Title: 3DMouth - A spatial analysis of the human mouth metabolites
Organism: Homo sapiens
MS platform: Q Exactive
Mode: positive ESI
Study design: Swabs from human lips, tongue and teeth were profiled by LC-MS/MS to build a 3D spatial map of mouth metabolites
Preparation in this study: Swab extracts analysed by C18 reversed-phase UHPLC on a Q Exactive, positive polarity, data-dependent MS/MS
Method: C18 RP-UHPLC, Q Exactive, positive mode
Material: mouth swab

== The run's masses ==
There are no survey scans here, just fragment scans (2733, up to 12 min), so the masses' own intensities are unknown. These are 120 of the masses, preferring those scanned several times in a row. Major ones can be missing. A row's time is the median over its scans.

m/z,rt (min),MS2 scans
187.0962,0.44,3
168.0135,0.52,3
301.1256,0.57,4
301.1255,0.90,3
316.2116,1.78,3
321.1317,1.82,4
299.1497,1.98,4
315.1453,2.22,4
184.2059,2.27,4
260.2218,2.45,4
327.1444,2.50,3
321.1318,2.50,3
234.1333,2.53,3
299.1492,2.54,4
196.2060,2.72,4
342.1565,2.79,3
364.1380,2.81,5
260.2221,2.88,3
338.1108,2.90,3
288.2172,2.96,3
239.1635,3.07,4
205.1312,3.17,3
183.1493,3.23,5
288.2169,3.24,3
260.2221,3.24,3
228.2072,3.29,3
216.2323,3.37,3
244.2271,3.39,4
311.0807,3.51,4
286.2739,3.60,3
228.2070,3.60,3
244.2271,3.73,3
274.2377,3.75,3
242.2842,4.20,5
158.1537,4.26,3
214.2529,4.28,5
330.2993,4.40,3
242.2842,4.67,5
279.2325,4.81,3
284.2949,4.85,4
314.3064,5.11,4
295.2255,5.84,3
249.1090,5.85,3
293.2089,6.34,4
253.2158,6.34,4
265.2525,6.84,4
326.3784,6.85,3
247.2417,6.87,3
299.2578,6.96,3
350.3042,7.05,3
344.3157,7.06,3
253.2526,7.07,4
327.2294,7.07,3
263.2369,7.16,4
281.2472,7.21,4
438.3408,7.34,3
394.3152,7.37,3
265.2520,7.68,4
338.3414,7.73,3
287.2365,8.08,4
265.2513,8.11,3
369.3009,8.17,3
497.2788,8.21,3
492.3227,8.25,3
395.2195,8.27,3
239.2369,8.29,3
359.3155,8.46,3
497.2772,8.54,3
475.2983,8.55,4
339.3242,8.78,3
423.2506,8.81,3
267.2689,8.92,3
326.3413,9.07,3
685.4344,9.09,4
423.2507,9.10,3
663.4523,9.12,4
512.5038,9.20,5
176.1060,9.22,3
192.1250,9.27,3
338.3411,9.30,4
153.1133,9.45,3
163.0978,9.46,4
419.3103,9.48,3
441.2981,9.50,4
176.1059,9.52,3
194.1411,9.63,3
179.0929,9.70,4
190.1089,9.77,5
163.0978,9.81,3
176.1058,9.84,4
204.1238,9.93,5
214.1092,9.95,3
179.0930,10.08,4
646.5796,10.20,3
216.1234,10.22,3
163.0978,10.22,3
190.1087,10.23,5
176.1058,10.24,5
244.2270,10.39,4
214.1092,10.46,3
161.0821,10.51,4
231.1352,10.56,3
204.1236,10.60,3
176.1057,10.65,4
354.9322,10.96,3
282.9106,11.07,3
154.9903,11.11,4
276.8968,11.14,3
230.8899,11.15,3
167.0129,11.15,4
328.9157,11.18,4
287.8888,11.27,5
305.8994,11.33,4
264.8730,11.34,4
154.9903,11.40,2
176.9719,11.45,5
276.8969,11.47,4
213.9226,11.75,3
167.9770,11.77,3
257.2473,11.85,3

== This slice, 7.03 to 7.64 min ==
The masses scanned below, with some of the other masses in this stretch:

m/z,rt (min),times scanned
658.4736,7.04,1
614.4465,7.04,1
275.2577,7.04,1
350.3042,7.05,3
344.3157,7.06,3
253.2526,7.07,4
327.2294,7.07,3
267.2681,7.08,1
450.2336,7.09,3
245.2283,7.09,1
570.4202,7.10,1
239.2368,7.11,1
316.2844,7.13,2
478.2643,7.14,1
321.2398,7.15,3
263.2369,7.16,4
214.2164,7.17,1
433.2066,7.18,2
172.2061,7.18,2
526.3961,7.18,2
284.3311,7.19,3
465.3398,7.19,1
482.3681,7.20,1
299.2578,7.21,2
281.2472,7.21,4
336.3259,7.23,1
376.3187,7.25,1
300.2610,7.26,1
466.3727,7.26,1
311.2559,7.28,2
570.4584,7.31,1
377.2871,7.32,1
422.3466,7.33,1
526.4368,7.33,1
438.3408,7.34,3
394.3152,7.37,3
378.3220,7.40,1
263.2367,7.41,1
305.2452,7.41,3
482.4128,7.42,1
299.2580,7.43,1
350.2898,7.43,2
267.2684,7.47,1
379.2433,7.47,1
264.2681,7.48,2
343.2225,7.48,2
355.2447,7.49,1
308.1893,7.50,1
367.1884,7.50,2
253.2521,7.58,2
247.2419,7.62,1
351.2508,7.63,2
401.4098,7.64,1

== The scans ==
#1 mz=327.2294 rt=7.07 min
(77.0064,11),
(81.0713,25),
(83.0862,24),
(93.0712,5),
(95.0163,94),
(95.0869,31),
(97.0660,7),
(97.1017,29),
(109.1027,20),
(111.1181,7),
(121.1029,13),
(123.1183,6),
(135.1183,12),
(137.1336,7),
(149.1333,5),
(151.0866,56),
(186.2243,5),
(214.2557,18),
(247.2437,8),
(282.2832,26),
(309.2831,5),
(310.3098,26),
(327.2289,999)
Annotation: Best ion formula, uncertain: C20H32NaO2+. A better scan would help confirm this.

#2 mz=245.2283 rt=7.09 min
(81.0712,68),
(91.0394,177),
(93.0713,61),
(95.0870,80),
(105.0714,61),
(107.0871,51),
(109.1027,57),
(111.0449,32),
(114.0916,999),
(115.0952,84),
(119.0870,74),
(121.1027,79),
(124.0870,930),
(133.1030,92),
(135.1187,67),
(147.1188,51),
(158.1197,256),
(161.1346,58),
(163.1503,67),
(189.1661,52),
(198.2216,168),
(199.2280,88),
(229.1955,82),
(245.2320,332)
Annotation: Best ion formula, uncertain: C18H29+. Another ion of the same compound would help confirm this. Much of the strong signal is not assigned to this ion.

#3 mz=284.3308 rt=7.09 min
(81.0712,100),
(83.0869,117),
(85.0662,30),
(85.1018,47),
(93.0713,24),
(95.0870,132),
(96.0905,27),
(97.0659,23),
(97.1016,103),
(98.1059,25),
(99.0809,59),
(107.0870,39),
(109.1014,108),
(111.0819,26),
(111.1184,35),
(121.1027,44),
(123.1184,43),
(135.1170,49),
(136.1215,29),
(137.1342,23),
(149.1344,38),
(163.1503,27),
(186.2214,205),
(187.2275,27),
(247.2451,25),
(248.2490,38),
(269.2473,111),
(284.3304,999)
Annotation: Ion formula C19H42N+; adduct and structure open. A better scan would help confirm this.

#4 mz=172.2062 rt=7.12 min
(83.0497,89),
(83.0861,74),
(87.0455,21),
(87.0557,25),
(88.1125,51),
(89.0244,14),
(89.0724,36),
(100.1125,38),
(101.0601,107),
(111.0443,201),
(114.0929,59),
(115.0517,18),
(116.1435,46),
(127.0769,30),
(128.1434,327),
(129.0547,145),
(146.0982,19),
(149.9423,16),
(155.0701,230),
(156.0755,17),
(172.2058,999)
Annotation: Best ion formula, uncertain: C11H26N+. The call may need more than this one scan.

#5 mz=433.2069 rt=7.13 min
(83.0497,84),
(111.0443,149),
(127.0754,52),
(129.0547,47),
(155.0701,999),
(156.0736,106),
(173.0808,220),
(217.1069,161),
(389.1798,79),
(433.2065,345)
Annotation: [M+H]+ of C20H32O10; best candidate, uncertain: 1,4,7,14,17,20-hexaoxacyclohexacosane-8,13,21,26-tetrone, O=C1CCCCC(=O)OCCOCCOC(=O)CCCCC(=O)OCCOCCO1. Estimated probability 0.67. Likely class: Carboxylic acids and derivatives.
Ranked candidates for C20H32O10 [M+H]+:
  1,4,7,14,17,20-hexaoxacyclohexacosane-8,13,21,26-tetrone, O=C1CCCCC(=O)OCCOCCOC(=O)CCCCC(=O)OCCOCCO1 (0.67)
  not listed (0.33)
Assigned peaks:
  m/z 83.0497 C5H7O+
  m/z 111.0443 C6H7O2+
  m/z 127.0754 C7H11O2+
  m/z 129.0547 C6H9O3+
  m/z 155.0701 C8H11O3+
  m/z 173.0808 C8H13O4+
  m/z 217.1069 C10H17O5+
  m/z 389.1798 C18H29O9+ (loss of C2H4O)
  m/z 433.2065 C20H33O10+ precursor

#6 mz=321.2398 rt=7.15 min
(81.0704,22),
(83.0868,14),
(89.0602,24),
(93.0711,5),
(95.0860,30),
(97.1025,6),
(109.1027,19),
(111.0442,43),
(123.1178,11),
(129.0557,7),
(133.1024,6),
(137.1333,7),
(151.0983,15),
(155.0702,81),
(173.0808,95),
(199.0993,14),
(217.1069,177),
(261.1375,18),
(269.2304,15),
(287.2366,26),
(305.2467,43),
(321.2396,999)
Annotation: Best ion formula, uncertain: C18H34NaO3+. A better scan would help confirm this.

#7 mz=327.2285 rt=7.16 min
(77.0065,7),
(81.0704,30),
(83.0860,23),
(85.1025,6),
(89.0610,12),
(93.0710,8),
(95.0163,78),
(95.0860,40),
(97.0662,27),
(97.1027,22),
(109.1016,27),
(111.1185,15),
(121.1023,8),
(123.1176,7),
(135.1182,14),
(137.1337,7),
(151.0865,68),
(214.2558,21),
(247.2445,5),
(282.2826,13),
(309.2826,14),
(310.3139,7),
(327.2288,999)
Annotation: Best ion formula, uncertain: C20H32NaO2+. A better scan would help confirm this. Estimated probability 0.70.
Assigned peaks:
  m/z 81.0704 C6H9+
  m/z 83.0860 C6H11+
  m/z 85.1025 C6H13+
  m/z 93.0710 C7H9+
  m/z 95.0860 C7H11+
  m/z 97.0662 C6H9O+
  m/z 97.1027 C7H13+
  m/z 109.1016 C8H13+
  m/z 111.1185 C8H15+
  m/z 121.1023 C9H13+
  m/z 123.1176 C9H15+
  m/z 135.1182 C10H15+
  m/z 137.1337 C10H17+
  m/z 247.2445 C18H31+ (loss of C2HNaO2)
  m/z 327.2288 C20H32NaO2+ precursor

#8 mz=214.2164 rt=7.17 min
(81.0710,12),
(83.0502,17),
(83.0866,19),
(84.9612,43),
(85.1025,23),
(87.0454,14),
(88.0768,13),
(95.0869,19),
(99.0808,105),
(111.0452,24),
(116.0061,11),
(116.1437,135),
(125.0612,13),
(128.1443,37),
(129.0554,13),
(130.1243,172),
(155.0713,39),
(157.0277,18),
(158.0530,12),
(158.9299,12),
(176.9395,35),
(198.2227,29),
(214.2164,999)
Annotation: Best ion formula, uncertain: C13H28NO+. The call may need more than this one scan. Estimated probability 0.61.
Assigned peaks:
  m/z 81.0710 C6H9+
  m/z 83.0502 C5H7O+
  m/z 83.0866 C6H11+
  m/z 85.1025 C6H13+
  m/z 88.0768 C4H10NO+
  m/z 95.0869 C7H11+
  m/z 99.0808 C6H11O+
  m/z 116.1437 C7H18N+ (loss of C6H10O)
  m/z 128.1443 C8H18N+ (loss of C5H10O)
  m/z 130.1243 C7H16NO+ (loss of C6H12)
  m/z 214.2164 C13H28NO+ precursor

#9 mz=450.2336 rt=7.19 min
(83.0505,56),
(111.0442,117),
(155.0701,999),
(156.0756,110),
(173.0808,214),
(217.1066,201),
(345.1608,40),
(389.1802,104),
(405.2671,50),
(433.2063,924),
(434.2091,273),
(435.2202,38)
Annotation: Likely 1,4,7,14,17,20-hexaoxacyclohexacosane-8,13,21,26-tetrone, O=C1CCCCC(=O)OCCOCCOC(=O)CCCCC(=O)OCCOCCO1 (C20H32O10, [M+NH4]+). Estimated probability 0.74. Likely class: Carboxylic acids and derivatives.
Ranked candidates for C20H32O10 [M+NH4]+:
  1,4,7,14,17,20-hexaoxacyclohexacosane-8,13,21,26-tetrone, O=C1CCCCC(=O)OCCOCCOC(=O)CCCCC(=O)OCCOCCO1 (0.74)
  not listed (0.26)
Assigned peaks:
  m/z 83.0505 C5H7O+
  m/z 111.0442 C6H7O2+
  m/z 155.0701 C8H11O3+
  m/z 173.0808 C8H13O4+
  m/z 217.1066 C10H17O5+
  m/z 389.1802 C18H29O9+ (loss of C2H7NO)
  m/z 433.2063 C20H33O10+ (loss of NH3)

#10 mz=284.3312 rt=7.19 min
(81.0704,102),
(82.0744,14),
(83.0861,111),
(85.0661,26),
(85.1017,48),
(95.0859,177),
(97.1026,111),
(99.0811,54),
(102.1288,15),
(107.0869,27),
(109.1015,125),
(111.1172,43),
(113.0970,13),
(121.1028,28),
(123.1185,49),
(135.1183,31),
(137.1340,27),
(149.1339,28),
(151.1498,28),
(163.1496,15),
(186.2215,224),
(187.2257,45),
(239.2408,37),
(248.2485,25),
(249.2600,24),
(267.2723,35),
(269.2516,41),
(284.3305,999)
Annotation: Ion formula C19H42N+; adduct and structure open. A better scan would help confirm this.

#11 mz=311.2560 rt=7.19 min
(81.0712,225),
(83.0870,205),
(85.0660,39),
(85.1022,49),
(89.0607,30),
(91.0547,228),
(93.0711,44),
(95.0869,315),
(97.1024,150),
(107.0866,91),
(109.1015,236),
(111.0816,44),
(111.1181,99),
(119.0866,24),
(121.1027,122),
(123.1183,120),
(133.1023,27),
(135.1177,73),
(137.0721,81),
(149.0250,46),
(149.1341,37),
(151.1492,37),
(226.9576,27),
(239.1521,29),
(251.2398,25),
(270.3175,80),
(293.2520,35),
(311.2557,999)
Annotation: Best ion formula, uncertain: C17H36NaO3+. Estimated probability 0.56.
Assigned peaks:
  m/z 81.0712 C6H9+
  m/z 83.0870 C6H11+
  m/z 85.0660 C5H9O+
  m/z 85.1022 C6H13+
  m/z 93.0711 C7H9+
  m/z 95.0869 C7H11+
  m/z 97.1024 C7H13+
  m/z 107.0866 C8H11+
  m/z 109.1015 C8H13+
  m/z 111.0816 C7H11O+
  m/z 111.1181 C8H15+
  m/z 121.1027 C9H13+
  m/z 123.1183 C9H15+
  m/z 135.1177 C10H15+
  m/z 149.1341 C11H17+
  m/z 151.1492 C11H19+
  m/z 251.2398 C17H31O+
  m/z 311.2557 C17H36NaO3+ precursor

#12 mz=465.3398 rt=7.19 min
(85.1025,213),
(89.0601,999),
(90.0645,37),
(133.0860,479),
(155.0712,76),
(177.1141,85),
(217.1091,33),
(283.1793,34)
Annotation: Best ion formula, uncertain: C24H49O8+. Estimated probability 0.58.
Assigned peaks:
  m/z 85.1025 C6H13+
  m/z 89.0601 C4H9O2+
  m/z 133.0860 C6H13O3+
  m/z 155.0712 C8H11O3+
  m/z 177.1141 C8H17O4+

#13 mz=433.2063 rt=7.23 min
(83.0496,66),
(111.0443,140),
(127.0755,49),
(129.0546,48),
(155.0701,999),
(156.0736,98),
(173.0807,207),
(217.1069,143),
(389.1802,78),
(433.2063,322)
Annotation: [M+H]+ of C20H32O10; best candidate, uncertain: 1,4,7,14,17,20-hexaoxacyclohexacosane-8,13,21,26-tetrone, O=C1CCCCC(=O)OCCOCCOC(=O)CCCCC(=O)OCCOCCO1. Estimated probability 0.67. Likely class: Carboxylic acids and derivatives.
Ranked candidates for C20H32O10 [M+H]+:
  1,4,7,14,17,20-hexaoxacyclohexacosane-8,13,21,26-tetrone, O=C1CCCCC(=O)OCCOCCOC(=O)CCCCC(=O)OCCOCCO1 (0.67)
  not listed (0.33)
Assigned peaks:
  m/z 83.0496 C5H7O+
  m/z 111.0443 C6H7O2+
  m/z 127.0755 C7H11O2+
  m/z 129.0546 C6H9O3+
  m/z 155.0701 C8H11O3+
  m/z 173.0807 C8H13O4+
  m/z 217.1069 C10H17O5+
  m/z 389.1802 C18H29O9+ (loss of C2H4O)
  m/z 433.2063 C20H33O10+ precursor

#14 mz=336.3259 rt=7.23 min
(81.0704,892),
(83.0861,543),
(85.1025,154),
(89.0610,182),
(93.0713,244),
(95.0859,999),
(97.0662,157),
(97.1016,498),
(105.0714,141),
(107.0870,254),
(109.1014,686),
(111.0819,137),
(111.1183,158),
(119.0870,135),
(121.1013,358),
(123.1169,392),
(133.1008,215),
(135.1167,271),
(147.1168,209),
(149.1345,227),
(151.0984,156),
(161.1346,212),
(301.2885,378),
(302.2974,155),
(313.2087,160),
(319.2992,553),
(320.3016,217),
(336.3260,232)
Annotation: Ion C22H42NO+, likely [M+H]+ of C22H41NO; structure open. Estimated probability 0.94.
Assigned peaks:
  m/z 81.0704 C6H9+
  m/z 83.0861 C6H11+
  m/z 85.1025 C6H13+
  m/z 93.0713 C7H9+
  m/z 95.0859 C7H11+
  m/z 97.0662 C6H9O+
  m/z 97.1016 C7H13+
  m/z 105.0714 C8H9+
  m/z 107.0870 C8H11+
  m/z 109.1014 C8H13+
  m/z 111.0819 C7H11O+
  m/z 111.1183 C8H15+
  m/z 119.0870 C9H11+
  m/z 121.1013 C9H13+
  m/z 123.1169 C9H15+
  m/z 133.1008 C10H13+
  m/z 135.1167 C10H15+
  m/z 147.1168 C11H15+
  m/z 301.2885 C22H37+ (loss of H2O + NH3)
  m/z 319.2992 C22H39O+ (loss of NH3)
  m/z 336.3260 C22H42NO+ precursor

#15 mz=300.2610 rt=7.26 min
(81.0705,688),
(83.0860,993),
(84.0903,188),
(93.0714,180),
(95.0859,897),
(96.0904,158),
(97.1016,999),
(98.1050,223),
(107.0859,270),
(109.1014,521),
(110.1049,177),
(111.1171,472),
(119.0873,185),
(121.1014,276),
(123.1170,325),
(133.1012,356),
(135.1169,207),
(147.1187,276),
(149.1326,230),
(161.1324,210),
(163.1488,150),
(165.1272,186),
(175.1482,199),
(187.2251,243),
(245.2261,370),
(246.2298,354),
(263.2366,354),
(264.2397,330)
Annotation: Ion C18H35O3+, likely [M+H]+ of C18H34O3; structure open. What was isolated is the M+1 isotope of that ion. Estimated probability 0.74.

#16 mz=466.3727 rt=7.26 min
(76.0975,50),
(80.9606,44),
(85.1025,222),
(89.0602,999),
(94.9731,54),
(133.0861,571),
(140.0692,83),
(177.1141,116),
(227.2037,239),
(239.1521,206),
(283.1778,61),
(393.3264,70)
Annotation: Best ion formula, uncertain: C24H52NO7+. The call may need more than this one scan. Estimated probability 0.53.
Assigned peaks:
  m/z 85.1025 C6H13+
  m/z 283.1778 C12H27O7+

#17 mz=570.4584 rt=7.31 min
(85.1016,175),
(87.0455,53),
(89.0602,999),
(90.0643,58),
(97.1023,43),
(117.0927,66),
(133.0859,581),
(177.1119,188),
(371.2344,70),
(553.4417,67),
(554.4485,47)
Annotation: Ion C29H64NO9+, likely [M+NH4]+ of C29H60O9; structure open. Estimated probability 0.93. Likely class: Organooxygen compounds.
Ranked candidates for C29H60O9 [M+NH4]+:
  CCCCCCCCCCCC(C)OCCOCCOCCOCCOCCOCCOCCOCCO (0.26)
  CCCCCCCCCCCCCOCCOCCOCCOCCOCCOCCOCCOCCO (0.14)
  CCCCCCCCCCC(CC)OCCOCCOCCOCCOCCOCCOCCOCCO (in silico) (0.04)
  CCCCCCC(CCCCCC)OCCOCCOCCOCCOCCOCCOCCOCCO (in silico) (0.03)
  not listed (0.53)
Assigned peaks:
  m/z 85.1016 C6H13+
  m/z 87.0455 C4H7O2+
  m/z 89.0602 C4H9O2+
  m/z 97.1023 C7H13+
  m/z 117.0927 C6H13O2+
  m/z 133.0859 C6H13O3+
  m/z 177.1119 C8H17O4+

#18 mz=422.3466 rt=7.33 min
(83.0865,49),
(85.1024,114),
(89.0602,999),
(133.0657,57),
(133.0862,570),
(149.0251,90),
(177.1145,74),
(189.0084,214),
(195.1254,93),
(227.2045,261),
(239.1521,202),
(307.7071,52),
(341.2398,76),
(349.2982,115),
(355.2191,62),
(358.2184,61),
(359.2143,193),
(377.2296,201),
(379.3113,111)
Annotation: By mass alone: 89.0602 C4H9O2+, 85.1024 C6H13+. Possible markers: 89.0602 (polyethylene glycol unit). Formula candidates: C22H48NO6+ 0.24.

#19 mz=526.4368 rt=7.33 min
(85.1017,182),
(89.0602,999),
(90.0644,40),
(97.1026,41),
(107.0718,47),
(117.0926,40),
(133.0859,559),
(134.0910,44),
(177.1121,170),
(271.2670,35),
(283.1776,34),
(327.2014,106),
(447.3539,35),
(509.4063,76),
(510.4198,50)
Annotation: Ion C27H60NO8+, likely [M+NH4]+ of C27H56O8; structure open. Estimated probability 0.96. Likely class: Organooxygen compounds.
Assigned peaks:
  m/z 85.1017 C6H13+
  m/z 97.1026 C7H13+
  m/z 107.0718 C4H11O3+
  m/z 117.0926 C6H13O2+
  m/z 327.2014 C14H31O8+
  m/z 509.4063 C27H57O8+ (loss of NH3)

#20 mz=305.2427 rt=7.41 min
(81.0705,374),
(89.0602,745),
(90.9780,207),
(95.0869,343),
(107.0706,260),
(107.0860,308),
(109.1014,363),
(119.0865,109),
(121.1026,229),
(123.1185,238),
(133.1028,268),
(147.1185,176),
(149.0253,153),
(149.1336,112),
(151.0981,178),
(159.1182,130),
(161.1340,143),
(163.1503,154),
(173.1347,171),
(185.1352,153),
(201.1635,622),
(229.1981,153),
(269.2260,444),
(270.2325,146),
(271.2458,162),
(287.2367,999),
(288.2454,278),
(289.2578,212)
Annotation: By mass alone: 109.1014 C8H13+, 107.0706 C4H11O3+, 95.0869 C7H11+, 89.0602 C4H9O2+, 81.0705 C6H9+. Possible markers: 89.0602 (polyethylene glycol unit).

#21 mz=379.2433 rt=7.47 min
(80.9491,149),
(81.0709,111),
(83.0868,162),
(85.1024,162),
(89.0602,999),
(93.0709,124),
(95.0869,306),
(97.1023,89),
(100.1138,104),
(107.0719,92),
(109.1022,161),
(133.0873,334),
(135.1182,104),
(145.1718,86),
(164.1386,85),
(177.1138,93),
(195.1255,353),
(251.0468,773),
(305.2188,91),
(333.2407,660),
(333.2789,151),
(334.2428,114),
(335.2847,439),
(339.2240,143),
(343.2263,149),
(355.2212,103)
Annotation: Mass differences fit CH2O2 to 333.2407. By mass alone: 164.1386 C6H18N3O2+, 145.1718 C8H21N2+, 135.1182 C10H15+, 109.1022 C8H13+, 100.1138 C6H14N+, 97.1023 C7H13+, 95.0869 C7H11+, 93.0709 C7H9+, 89.0602 C4H9O2+, 85.1024 C6H13+, 83.0868 C6H11+, 81.0709 C6H9+. Possible markers: 89.0602 (polyethylene glycol unit).

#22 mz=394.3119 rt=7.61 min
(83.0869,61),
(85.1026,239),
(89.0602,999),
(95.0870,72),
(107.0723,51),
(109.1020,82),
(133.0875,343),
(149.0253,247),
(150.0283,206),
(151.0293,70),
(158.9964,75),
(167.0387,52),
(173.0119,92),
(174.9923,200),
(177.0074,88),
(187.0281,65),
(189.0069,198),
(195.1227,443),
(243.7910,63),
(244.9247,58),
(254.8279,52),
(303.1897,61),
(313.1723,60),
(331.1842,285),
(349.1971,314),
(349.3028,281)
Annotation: By mass alone: 109.1020 C8H13+, 95.0870 C7H11+, 89.0602 C4H9O2+, 85.1026 C6H13+, 83.0869 C6H11+. Possible markers: 89.0602 (polyethylene glycol unit).

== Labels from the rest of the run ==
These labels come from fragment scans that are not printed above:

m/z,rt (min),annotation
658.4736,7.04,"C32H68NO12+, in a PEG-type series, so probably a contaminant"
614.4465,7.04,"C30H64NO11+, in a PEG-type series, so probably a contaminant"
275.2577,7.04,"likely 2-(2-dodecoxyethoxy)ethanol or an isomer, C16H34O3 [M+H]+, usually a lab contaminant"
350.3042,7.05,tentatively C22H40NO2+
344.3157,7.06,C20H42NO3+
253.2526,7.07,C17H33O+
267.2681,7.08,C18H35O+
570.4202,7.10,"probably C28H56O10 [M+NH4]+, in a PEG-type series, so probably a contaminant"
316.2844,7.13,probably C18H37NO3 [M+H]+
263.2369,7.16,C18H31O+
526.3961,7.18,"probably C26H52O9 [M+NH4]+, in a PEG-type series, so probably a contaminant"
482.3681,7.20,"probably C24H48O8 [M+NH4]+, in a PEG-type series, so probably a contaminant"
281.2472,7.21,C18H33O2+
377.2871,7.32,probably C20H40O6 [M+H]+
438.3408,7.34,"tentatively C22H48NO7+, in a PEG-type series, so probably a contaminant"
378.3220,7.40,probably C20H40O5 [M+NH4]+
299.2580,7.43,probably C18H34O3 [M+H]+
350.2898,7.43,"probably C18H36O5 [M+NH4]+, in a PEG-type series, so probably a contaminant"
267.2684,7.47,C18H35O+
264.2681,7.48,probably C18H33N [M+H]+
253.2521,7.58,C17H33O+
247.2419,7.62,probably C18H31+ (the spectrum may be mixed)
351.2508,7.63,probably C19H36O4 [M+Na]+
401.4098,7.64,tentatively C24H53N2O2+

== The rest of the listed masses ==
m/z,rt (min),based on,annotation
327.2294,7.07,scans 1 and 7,tentatively C20H32NaO2+
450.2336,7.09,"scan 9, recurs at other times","likely 1,4,7,14,17,20-hexaoxacyclohexacosane-8,13,21,26-tetrone, C20H32O10 [M+NH4]+, usually a lab contaminant (perhaps background, or a peak's tail)"
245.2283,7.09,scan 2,tentatively C18H29+ (the spectrum may be mixed)
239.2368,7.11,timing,"probably [M+H-2H2O]+ of the molecule that gives 275.2577 (likely 2-(2-dodecoxyethoxy)ethanol or an isomer), usually a lab contaminant"
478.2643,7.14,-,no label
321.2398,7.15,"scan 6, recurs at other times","tentatively C18H34NaO3+ (perhaps background, or a peak's tail)"
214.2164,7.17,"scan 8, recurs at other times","tentatively C13H28NO+ (perhaps background, or a peak's tail)"
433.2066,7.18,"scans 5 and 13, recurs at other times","tentatively 1,4,7,14,17,20-hexaoxacyclohexacosane-8,13,21,26-tetrone, C20H32O10 [M+H]+, usually a lab contaminant (perhaps background, or a peak's tail)"
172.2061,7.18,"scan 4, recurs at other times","tentatively C11H26N+ (perhaps background, or a peak's tail)"
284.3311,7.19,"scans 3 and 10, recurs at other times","probably C19H42N+ (perhaps background, or a peak's tail)"
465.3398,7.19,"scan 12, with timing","probably [M+H]+ of the molecule that gives 482.3681 (C24H48O8), in a PEG-type series, so probably a contaminant"
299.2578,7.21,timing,probably [M+H-NH3]+ of the molecule that gives 316.2844 (C18H37NO3)
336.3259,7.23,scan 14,probably C22H41NO [M+H]+
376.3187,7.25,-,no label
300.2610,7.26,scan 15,perhaps an isotope peak of C18H35O3+
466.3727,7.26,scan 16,tentatively C24H52NO7+
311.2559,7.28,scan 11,tentatively C17H36NaO3+
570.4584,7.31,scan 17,probably C29H60O9 [M+NH4]+
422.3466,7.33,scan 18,no label
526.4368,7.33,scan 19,probably C27H56O8 [M+NH4]+
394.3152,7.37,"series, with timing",probably [M+NH4]+ of the molecule that gives 377.2871 (C20H40O6)
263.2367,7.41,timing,probably [M+H-2H2O]+ of the molecule that gives 299.2580 (C18H34O3)
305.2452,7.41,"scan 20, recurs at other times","no label (perhaps background, or a peak's tail)"
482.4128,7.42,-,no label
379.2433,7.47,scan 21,no label
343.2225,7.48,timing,probably [M+2Na-H]+ of the molecule that gives 299.2580 (C18H34O3)
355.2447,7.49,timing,"probably [M+Na]+ of the molecule that gives 350.2898 (C18H36O5), in a PEG-type series, so probably a contaminant"
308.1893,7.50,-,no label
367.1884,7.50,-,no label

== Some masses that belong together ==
- At 7.04 min, 2 masses probably come from one molecule, likely 2-(2-dodecoxyethoxy)ethanol or an isomer (C16H34O3), usually a lab contaminant: 275.2577 [M+H]+ and 239.2368 [M+H-2H2O]+.
- At 7.13 min, 2 masses probably come from one molecule, C18H37NO3: 316.2844 [M+H]+ and 299.2578 [M+H-NH3]+.
- At 7.20 min, 2 masses probably come from one molecule, C24H48O8, in a PEG-type series, so probably a contaminant: 482.3681 [M+NH4]+ and 465.3398 [M+H]+.
- At 7.32 min, 2 masses probably come from one molecule, C20H40O6: 377.2871 [M+H]+ and 394.3152 [M+NH4]+.
- At 7.43 min, 3 masses probably come from one molecule, C18H34O3: 299.2580 [M+H]+, 263.2367 [M+H-2H2O]+ and 343.2225 [M+2Na-H]+.
- At 7.43 min, 2 masses probably come from one molecule, C18H36O5, in a PEG-type series, so probably a contaminant: 350.2898 [M+NH4]+ and 355.2447 [M+Na]+.